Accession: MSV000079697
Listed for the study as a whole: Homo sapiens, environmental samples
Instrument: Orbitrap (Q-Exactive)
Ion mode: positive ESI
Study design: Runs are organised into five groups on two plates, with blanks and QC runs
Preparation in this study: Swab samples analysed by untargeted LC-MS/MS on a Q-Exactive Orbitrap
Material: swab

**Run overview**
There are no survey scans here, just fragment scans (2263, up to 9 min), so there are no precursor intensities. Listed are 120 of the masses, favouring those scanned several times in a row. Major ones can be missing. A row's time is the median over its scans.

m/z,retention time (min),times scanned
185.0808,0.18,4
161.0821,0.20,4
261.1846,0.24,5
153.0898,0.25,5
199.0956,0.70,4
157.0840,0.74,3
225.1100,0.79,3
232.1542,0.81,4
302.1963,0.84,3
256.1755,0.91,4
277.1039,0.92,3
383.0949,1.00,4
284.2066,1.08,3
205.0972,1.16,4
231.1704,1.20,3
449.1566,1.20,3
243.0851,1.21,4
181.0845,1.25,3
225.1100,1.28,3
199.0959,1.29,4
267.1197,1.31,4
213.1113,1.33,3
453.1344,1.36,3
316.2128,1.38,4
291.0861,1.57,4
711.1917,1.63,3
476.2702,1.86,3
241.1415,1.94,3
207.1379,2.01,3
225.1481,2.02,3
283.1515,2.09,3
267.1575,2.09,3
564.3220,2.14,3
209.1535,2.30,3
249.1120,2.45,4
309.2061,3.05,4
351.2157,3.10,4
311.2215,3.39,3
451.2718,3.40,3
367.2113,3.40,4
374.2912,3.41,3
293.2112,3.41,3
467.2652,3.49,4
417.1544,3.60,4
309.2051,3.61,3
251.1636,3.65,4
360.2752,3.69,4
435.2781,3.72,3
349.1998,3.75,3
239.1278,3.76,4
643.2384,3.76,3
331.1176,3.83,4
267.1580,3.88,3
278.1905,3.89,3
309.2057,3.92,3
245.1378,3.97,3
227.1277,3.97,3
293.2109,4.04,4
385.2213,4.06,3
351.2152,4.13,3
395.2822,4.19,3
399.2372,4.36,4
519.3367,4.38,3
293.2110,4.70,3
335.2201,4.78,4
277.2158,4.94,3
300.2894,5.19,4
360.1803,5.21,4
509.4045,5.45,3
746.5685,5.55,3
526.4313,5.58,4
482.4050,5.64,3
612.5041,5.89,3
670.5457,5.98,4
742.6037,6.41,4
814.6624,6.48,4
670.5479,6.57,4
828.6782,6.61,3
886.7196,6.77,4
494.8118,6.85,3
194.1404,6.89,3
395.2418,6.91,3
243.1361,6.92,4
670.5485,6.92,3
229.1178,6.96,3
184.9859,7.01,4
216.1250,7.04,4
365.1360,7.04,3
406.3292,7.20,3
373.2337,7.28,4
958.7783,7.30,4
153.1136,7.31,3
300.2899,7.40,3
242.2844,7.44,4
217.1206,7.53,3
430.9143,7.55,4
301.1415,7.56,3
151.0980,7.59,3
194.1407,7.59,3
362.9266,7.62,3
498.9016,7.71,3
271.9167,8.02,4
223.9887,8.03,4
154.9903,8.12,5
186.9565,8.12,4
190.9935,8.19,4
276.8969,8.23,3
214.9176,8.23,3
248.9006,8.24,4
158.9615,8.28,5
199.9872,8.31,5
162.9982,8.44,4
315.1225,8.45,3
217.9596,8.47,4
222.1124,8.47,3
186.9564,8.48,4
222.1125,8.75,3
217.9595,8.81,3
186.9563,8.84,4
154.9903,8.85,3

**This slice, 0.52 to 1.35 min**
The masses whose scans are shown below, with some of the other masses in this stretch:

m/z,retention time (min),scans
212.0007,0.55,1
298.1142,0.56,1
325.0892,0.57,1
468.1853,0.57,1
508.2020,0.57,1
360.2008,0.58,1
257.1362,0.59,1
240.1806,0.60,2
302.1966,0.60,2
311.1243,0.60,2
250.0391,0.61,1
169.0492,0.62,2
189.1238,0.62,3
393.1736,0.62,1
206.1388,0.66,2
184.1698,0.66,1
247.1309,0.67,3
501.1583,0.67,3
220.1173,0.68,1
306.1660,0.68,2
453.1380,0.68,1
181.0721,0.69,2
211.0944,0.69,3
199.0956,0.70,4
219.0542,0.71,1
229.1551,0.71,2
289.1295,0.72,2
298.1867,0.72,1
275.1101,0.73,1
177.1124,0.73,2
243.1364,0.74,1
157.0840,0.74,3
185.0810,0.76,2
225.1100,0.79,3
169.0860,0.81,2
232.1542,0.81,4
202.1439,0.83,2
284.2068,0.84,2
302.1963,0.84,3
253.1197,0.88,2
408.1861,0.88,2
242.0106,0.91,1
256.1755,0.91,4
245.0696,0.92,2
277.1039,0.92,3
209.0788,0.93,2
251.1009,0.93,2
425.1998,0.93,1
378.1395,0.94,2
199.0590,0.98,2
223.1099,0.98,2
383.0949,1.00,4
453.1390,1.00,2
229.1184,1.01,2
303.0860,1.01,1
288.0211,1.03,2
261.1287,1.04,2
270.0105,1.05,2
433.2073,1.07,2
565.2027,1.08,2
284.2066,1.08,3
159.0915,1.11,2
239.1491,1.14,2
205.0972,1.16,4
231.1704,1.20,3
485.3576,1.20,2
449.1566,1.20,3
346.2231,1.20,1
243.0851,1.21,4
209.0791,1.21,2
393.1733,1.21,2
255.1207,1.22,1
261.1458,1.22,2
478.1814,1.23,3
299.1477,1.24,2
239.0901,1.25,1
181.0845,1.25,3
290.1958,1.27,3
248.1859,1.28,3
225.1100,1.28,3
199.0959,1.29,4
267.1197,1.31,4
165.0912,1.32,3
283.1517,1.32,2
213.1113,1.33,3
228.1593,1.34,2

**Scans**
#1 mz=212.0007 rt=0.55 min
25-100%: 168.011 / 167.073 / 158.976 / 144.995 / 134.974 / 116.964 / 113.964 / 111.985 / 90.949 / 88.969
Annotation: Reads as iron adduct ion (FeC7H10NO3+).

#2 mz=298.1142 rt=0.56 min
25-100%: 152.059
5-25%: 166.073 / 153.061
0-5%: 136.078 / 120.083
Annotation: The ion is C11H16N5O5+. A better scan would help confirm this.
Peak formulas, by exact mass:
  166.073 C6H8N5O+ loss of C5H8O4
  152.059 C7H8N2O2+•

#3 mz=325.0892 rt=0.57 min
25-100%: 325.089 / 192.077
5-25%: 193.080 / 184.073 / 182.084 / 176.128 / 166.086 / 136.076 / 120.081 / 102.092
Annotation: Low-mass fragments fit 120.081 C8H10N+, 102.092 C5H12NO+.

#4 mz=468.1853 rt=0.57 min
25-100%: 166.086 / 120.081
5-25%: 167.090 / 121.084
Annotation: Low-mass fragments fit 120.081 C8H10N+.

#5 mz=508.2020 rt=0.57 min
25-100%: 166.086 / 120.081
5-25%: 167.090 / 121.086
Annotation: Best ion formula, uncertain: C21H34NO13+. Another ion of the same compound would help confirm this.
Peak formulas, by exact mass:
  166.086 C9H12NO2+
  120.081 C8H10N+

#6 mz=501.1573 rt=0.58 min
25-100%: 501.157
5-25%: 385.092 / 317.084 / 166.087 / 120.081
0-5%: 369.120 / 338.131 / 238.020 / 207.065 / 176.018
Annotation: Low-mass fragments fit 120.081 C8H10N+.

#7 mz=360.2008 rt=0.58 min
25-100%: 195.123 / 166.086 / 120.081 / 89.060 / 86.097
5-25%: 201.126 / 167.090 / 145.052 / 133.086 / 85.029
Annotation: Best ion formula, uncertain: C17H30NO7+. A better scan would help confirm this.
Peak formulas, by exact mass:
  195.123 C8H19O5+ loss of C9H11NO2
  166.086 C9H12NO2+ loss of C8H18O5
  133.086 C6H13O3+
  89.060 C4H9O2+
  85.029 C4H5O2+

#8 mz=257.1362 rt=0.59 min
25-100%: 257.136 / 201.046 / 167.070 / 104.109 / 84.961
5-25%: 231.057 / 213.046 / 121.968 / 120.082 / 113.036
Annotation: Unassigned.

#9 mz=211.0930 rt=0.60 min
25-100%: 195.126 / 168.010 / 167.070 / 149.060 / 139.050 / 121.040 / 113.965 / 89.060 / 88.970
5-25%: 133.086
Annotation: Low-mass fragments fit 133.086 C6H13O3+, 89.060 C4H9O2+.

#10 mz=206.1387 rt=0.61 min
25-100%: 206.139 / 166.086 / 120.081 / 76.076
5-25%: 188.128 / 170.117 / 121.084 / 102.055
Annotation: [M+H]+ of C9H19NO4, probably Dexpanthenol, CC(C)(CO)C(O)C(=O)NCCCO.
Structure candidates for C9H19NO4 [M+H]+, most likely first:
  0.74 Dexpanthenol, CC(C)(CO)C(O)C(=O)NCCCO
  0.26 none of these
Peak formulas, by exact mass:
  206.139 precursor
  188.128 C9H18NO3+ loss of H2O
  170.117 C9H16NO2+ loss of 2 H2O
  120.081 C8H10N+
  102.055 C4H8NO2+ (piece *C(=O)NCCCO)
  76.076 C3H10NO+ loss of C6H10O3

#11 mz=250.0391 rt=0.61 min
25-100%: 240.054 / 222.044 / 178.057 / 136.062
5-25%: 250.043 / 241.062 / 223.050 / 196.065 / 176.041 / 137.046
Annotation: Reads as calcium adduct ion (CaC10H12NO4+).

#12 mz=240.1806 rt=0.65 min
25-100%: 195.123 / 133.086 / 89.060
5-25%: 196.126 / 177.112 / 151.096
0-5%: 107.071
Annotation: [M+NH4]+ of C10H22O5, probably 3,6,9,12-Tetraoxatetradecan-1-ol, CCOCCOCCOCCOCCO. Likely class: Organooxygen compounds.
Structure candidates for C10H22O5 [M+NH4]+, most likely first:
  0.73 3,6,9,12-Tetraoxatetradecan-1-ol, CCOCCOCCOCCOCCO
  0.27 none of these
Peak formulas, by exact mass:
  195.123 C8H19O5+ loss of C2H7N
  177.112 C8H17O4+
  151.096 C6H15O4+ (piece *OCCOCCOCCO)
  107.071 C4H11O3+ (piece *OCCOCCO)
  89.060 C4H9O2+

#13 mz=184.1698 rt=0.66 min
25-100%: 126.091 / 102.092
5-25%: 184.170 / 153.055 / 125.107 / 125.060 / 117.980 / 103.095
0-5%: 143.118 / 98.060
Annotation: Ion C11H22NO+, likely [M+H]+ of C11H21NO; structure open.
Peak formulas, by exact mass:
  184.170 precursor
  126.091 C7H12NO+ loss of C4H10
  102.092 C5H12NO+ loss of C6H10
  98.060 C5H8NO+ loss of C6H14

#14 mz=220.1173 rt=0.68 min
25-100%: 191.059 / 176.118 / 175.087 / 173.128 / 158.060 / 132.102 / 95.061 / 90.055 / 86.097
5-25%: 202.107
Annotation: Best ion formula, uncertain: C9H18NO5+. Some main peaks are unassigned, so the spectrum may be mixed.

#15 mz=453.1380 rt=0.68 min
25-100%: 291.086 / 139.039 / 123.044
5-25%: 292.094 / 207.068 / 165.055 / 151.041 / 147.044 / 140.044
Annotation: Tentatively Catechin 7-O-glucopyranoside, OCC1OC(Oc2cc(O)c3c(c2)OC(c2ccc(O)c(O)c2)C(O)C3)C(O)C(O)C1O or a related isomer (C21H24O11, [M+H]+). Likely class: Flavonoids.
Peak formulas, by exact mass:
  291.086 C15H15O6+ loss of C6H10O5
  165.055 C9H9O3+
  147.044 C9H7O2+
  139.039 C7H7O3+
  123.044 C7H7O2+

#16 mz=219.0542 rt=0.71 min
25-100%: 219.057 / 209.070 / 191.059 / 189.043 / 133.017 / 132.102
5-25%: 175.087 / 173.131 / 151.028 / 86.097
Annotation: Reads as iron adduct ion (FeC5H15N4O2+). A better scan would help confirm this.

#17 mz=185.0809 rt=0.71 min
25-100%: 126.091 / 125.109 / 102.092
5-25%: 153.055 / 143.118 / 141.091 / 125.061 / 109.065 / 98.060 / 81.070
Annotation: The ion is C9H13O4+. A better scan would help confirm this. Some main peaks are unassigned, so the spectrum may be mixed.

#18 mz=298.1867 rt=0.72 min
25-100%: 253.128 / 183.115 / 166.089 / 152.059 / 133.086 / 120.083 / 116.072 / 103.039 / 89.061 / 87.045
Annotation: The ion is C12H28NO7+. A better scan would help confirm this.

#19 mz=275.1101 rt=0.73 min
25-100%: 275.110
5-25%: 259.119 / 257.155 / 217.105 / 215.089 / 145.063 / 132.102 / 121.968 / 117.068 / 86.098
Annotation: Neutral losses: C2H4O2 to 215.089. Low-mass fragments fit 132.102 C6H14NO2+.

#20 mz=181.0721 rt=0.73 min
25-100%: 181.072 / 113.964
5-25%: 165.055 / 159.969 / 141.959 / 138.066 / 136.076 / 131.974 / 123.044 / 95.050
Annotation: Best ion formula, uncertain: C7H9N4O2+.

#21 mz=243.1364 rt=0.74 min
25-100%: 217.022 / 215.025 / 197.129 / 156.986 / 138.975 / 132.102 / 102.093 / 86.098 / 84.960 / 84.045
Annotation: Low-mass fragments fit 84.045 C4H6NO+.

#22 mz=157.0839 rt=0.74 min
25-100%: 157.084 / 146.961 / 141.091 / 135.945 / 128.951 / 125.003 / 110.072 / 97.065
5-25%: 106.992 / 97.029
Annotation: Best ion formula, uncertain: C6H14NaO3+. This spectrum alone may not be enough to confirm it. Some main peaks are unassigned, so the spectrum may be mixed.

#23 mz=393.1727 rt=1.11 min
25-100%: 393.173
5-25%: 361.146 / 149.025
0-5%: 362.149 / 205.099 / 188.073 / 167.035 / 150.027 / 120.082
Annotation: Neutral losses: CH4O to 361.146. Low-mass fragments fit 120.082 C8H10N+.

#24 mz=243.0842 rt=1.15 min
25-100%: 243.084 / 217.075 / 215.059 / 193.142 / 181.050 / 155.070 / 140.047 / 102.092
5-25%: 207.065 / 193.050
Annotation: The ion is C9H16NaO6+. Another ion of the same compound would help confirm this.

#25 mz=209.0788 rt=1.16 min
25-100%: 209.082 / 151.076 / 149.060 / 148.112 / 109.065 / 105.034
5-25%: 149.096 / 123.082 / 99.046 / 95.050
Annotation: Low-mass fragments fit 109.065 C7H9O+, 95.050 C6H7O+.

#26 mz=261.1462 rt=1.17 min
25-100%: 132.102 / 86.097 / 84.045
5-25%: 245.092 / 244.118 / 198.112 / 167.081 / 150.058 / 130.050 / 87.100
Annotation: Tentatively gamma-Glutamylleucine, CC(C)CC(NC(=O)CCC(N)C(=O)O)C(=O)O or a related isomer (C11H20N2O5, [M+H]+).
Structure candidates for C11H20N2O5 [M+H]+, most likely first:
  0.38 gamma-Glutamylleucine, CC(C)CC(NC(=O)CCC(N)C(=O)O)C(=O)O
  0.11 gamma-Glu-Ile, CCC(C)C(NC(=O)CCC(N)C(=O)O)C(=O)O
  0.03 2-[[(4S)-4-amino-4-carboxybutanoyl]amino]hexanoic acid, CCCCC(NC(=O)CCC(N)C(=O)O)C(=O)O
  0.48 none of these
Peak formulas, by exact mass:
  244.118 C11H18NO5+ loss of NH3
  198.112 C10H16NO3+ loss of CH5NO2
  167.081 C8H11N2O2+
  132.102 C6H14NO2+ loss of C5H7NO3
  130.050 C5H8NO3+ loss of C6H13NO2
  86.097 C5H12N+ loss of C6H9NO5
  84.045 C4H6NO+ loss of C7H15NO4

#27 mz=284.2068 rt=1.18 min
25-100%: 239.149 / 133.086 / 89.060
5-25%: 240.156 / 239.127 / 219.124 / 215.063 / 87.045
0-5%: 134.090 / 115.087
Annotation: Ion C12H30NO6+, likely [M+NH4]+ of C12H26O6; structure open. A better scan would help confirm this.
Peak formulas, by exact mass:
  239.149 C10H23O6+ loss of C2H7N
  133.086 C6H13O3+
  89.060 C4H9O2+
  87.045 C4H7O2+

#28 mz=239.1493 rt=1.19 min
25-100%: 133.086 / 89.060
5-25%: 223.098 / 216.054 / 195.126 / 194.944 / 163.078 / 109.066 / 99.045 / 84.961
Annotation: Best ion formula, uncertain: C10H23O6+.
Structure candidates for C10H22O6 [M+H]+, most likely first:
  0.43 pentaethylene glycol, OCCOCCOCCOCCOCCO
  0.57 none of these
Peak formulas, by exact mass:
  133.086 C6H13O3+ loss of C4H10O3
  89.060 C4H9O2+ loss of C6H14O4

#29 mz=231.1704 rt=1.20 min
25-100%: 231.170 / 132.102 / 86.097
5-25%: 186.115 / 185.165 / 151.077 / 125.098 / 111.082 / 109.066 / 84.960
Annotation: Ion C11H23N2O3+, likely [M+H]+ of C11H22N2O3; structure open. A better scan would help confirm this.
Structure candidates for C11H22N2O3 [M+H]+, most likely first:
  0.16 2-(5-aminopentanoylamino)-4-methylpentanoic acid, CC(C)CC(NC(=O)CCCCN)C(=O)O
  0.08 Valylleucine, CC(C)CC(NC(=O)C(N)C(C)C)C(=O)O
  0.76 none of these
Peak formulas, by exact mass:
  231.170 precursor
  185.165 C10H21N2O+ loss of CH2O2
  132.102 C6H14NO2+ loss of C5H9NO
  86.097 C5H12N+ loss of C6H11NO3

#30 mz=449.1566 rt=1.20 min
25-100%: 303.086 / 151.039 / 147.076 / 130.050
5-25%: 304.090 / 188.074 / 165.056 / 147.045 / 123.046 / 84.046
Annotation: Ion C21H25N2O9+, likely [M+H]+ of C21H24N2O9; structure open.
Structure candidates for C21H24N2O9 [M+H]+, most likely first:
  0.15 NC(=O)CCC(NCc1c(O)cc(O)c2c1OC(c1ccc(O)c(O)c1)C(O)C2)C(=O)O (in silico)
  0.85 none of these
Peak formulas, by exact mass:
  303.086 C16H15O6+ loss of C5H10N2O3
  151.039 C8H7O3+
  147.076 C5H11N2O3+
  130.050 C5H8NO3+

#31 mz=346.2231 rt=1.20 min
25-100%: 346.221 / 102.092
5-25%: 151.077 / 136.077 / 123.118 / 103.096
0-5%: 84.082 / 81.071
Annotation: Ion C17H32NO6+, likely [M+H]+ of C17H31NO6; structure open. A better scan would help confirm this.
Structure candidates for C17H31NO6 [M+H]+, most likely first:
  0.11 CC1(C)CC(O)CC(C)(C)N1CCOCCOC(=O)CCC(=O)O (in silico)
  0.89 none of these
Peak formulas, by exact mass:
  346.221 precursor
  102.092 C5H12NO+
  81.071 C6H9+

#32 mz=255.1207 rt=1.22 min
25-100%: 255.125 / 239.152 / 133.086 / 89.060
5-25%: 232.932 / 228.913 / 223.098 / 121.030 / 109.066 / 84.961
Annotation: Low-mass fragments fit 89.060 C4H9O2+.

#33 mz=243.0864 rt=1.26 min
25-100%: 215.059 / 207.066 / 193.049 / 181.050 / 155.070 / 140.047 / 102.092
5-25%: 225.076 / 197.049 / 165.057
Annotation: Tentatively 2,3-dihydroxy-1-(4-hydroxy-3,5-dimethoxyphenyl)propan-1-one, COc1cc(C(=O)C(O)CO)cc(OC)c1O (C11H14O6, [M+H]+).
Structure candidates for C11H14O6 [M+H]+, most likely first:
  0.57 2,3-dihydroxy-1-(4-hydroxy-3,5-dimethoxyphenyl)propan-1-one, COc1cc(C(=O)C(O)CO)cc(OC)c1O
  0.04 methyl 2-hydroxy-2-(4-hydroxy-3,5-dimethoxyphenyl)acetate, COC(=O)C(O)c1cc(OC)c(O)c(OC)c1
  0.03 syringylglycerol, COc1cc(C(=O)OCCO)cc(OC)c1O
  0.36 none of these
Peak formulas, by exact mass:
  225.076 C11H13O5+ loss of H2O
  207.066 C11H11O4+ loss of 2 H2O
  193.049 C10H9O4+
  181.050 C9H9O4+ loss of C2H6O2
  155.070 C8H11O3+ loss of C3H4O3
  140.047 C7H8O3+•

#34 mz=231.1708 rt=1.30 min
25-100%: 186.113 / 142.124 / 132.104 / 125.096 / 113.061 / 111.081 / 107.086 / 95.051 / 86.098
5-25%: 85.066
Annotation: The ion is C11H23N2O3+. A better scan would help confirm this.

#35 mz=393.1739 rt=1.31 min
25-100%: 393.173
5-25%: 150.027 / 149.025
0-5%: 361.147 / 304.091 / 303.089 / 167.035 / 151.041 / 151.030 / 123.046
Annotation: Ion C16H26N4NaO6+, likely [M+Na]+ of C16H26N4O6; structure open. Another ion of the same compound would help confirm this.
Peak formulas, by exact mass:
  393.173 precursor
  361.147 C15H22N4NaO5+ loss of CH4O
  304.091 C12H15N3NaO5+ loss of C4H11NO
  150.027 C4H5N3NaO2+

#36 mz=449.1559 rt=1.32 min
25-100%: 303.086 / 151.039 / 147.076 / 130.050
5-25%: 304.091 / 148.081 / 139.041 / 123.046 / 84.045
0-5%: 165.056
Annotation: Ion C21H25N2O9+, likely [M+H]+ of C21H24N2O9; structure open.
Structure candidates for C21H24N2O9 [M+H]+, most likely first:
  0.15 NC(=O)CCC(NCc1c(O)cc(O)c2c1OC(c1ccc(O)c(O)c1)C(O)C2)C(=O)O (in silico)
  0.85 none of these
Peak formulas, by exact mass:
  303.086 C16H15O6+ loss of C5H10N2O3
  165.056 C9H9O3+
  151.039 C8H7O3+
  147.076 C5H11N2O3+
  130.050 C5H8NO3+
  84.045 C4H6NO+

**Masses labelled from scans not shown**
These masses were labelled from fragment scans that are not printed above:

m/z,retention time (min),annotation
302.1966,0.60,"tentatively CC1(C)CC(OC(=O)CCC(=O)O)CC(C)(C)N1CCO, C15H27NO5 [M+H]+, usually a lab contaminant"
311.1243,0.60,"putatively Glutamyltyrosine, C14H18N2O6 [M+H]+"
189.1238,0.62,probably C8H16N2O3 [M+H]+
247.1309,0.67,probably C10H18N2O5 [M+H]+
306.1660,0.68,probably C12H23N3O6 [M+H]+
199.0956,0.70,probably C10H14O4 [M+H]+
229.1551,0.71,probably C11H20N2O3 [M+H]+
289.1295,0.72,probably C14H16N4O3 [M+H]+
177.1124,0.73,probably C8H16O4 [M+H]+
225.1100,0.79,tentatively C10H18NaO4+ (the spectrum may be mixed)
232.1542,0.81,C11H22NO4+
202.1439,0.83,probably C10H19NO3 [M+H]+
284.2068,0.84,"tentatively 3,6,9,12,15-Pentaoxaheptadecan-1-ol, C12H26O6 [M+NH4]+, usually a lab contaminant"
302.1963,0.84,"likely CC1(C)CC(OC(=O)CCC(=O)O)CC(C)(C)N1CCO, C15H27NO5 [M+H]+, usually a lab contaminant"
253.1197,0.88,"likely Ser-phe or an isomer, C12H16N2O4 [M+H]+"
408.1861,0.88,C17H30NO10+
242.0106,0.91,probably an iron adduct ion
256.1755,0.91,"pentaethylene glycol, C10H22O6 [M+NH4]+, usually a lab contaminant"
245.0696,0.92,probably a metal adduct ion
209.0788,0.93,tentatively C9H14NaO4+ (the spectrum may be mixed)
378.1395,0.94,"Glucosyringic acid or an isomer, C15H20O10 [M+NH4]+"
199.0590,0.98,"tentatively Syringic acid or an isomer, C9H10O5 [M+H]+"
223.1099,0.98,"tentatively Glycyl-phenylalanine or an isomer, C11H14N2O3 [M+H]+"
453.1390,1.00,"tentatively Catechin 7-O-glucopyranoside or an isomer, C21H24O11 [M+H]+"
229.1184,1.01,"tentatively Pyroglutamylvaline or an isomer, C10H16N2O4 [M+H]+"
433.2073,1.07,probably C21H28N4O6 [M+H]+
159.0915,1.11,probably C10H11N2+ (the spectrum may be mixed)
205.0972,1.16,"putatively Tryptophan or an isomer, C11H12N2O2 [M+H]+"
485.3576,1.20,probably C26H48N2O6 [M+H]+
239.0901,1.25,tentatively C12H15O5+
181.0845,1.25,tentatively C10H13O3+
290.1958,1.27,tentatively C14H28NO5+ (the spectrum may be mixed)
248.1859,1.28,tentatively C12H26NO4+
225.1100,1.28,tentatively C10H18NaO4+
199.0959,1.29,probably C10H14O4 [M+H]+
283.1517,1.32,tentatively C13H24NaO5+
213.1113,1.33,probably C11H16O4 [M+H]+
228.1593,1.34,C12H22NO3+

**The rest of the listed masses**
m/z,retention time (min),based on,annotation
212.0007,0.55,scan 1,probably an iron adduct ion
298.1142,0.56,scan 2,probably C11H16N5O5+
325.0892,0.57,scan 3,no label
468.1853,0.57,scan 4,no label
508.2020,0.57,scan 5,tentatively C21H34NO13+
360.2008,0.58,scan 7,tentatively C17H30NO7+
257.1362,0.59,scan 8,no label
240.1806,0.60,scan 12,"likely 3,6,9,12-Tetraoxatetradecan-1-ol, C10H22O5 [M+NH4]+, usually a lab contaminant"
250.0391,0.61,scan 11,probably a calcium adduct ion
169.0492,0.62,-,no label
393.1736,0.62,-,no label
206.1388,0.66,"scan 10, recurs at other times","likely Dexpanthenol, C9H19NO4 [M+H]+ (perhaps background, or a peak's tail)"
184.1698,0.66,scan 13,probably C11H21NO [M+H]+
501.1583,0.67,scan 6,no label
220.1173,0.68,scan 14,tentatively C9H18NO5+ (the spectrum may be mixed)
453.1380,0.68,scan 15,"tentatively Catechin 7-O-glucopyranoside or an isomer, C21H24O11 [M+H]+"
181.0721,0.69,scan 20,tentatively C7H9N4O2+
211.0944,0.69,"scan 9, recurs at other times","no label (perhaps background, or a peak's tail)"
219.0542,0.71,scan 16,probably an iron adduct ion
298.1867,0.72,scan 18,probably C12H28NO7+
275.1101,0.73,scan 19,no label
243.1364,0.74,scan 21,no label
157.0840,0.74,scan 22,tentatively C6H14NaO3+ (the spectrum may be mixed)
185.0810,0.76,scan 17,probably C9H13O4+ (the spectrum may be mixed)
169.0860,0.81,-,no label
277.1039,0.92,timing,"probably [M+K]+ of the molecule that gives 256.1755 (pentaethylene glycol), usually a lab contaminant"
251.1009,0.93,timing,probably [M+Na]+ of the molecule that gives 229.1184 (tentatively Pyroglutamylvaline or an isomer)
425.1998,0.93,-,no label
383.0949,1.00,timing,probably [M+Na]+ of the molecule that gives 378.1395 (Glucosyringic acid or an isomer)
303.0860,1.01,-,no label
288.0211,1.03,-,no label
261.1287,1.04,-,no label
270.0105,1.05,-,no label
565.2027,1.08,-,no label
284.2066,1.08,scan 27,probably C12H26O6 [M+NH4]+
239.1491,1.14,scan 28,tentatively C10H23O6+
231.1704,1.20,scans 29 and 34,probably C11H22N2O3 [M+H]+
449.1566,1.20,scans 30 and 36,probably C21H24N2O9 [M+H]+
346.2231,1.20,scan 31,probably C17H31NO6 [M+H]+
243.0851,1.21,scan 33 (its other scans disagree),"tentatively 2,3-dihydroxy-1-(4-hydroxy-3,5-dimethoxyphenyl)propan-1-one, C11H14O6 [M+H]+"
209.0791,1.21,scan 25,no label
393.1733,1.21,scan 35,probably C16H26N4O6 [M+Na]+
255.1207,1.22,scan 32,no label
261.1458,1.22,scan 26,"tentatively gamma-Glutamylleucine or an isomer, C11H20N2O5 [M+H]+"
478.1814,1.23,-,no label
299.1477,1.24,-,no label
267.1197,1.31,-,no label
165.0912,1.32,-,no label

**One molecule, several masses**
- At 0.91 min, 2 masses probably come from one molecule, pentaethylene glycol (C10H22O6), usually a lab contaminant: 256.1755 [M+NH4]+ and 277.1039 [M+K]+.
- At 0.94 min, 2 masses probably come from one molecule, Glucosyringic acid or an isomer (C15H20O10): 378.1395 [M+NH4]+ and 383.0949 [M+Na]+.
- At 1.01 min, 2 masses probably come from one molecule, tentatively Pyroglutamylvaline or an isomer (C10H16N2O4): 229.1184 [M+H]+ and 251.1009 [M+Na]+.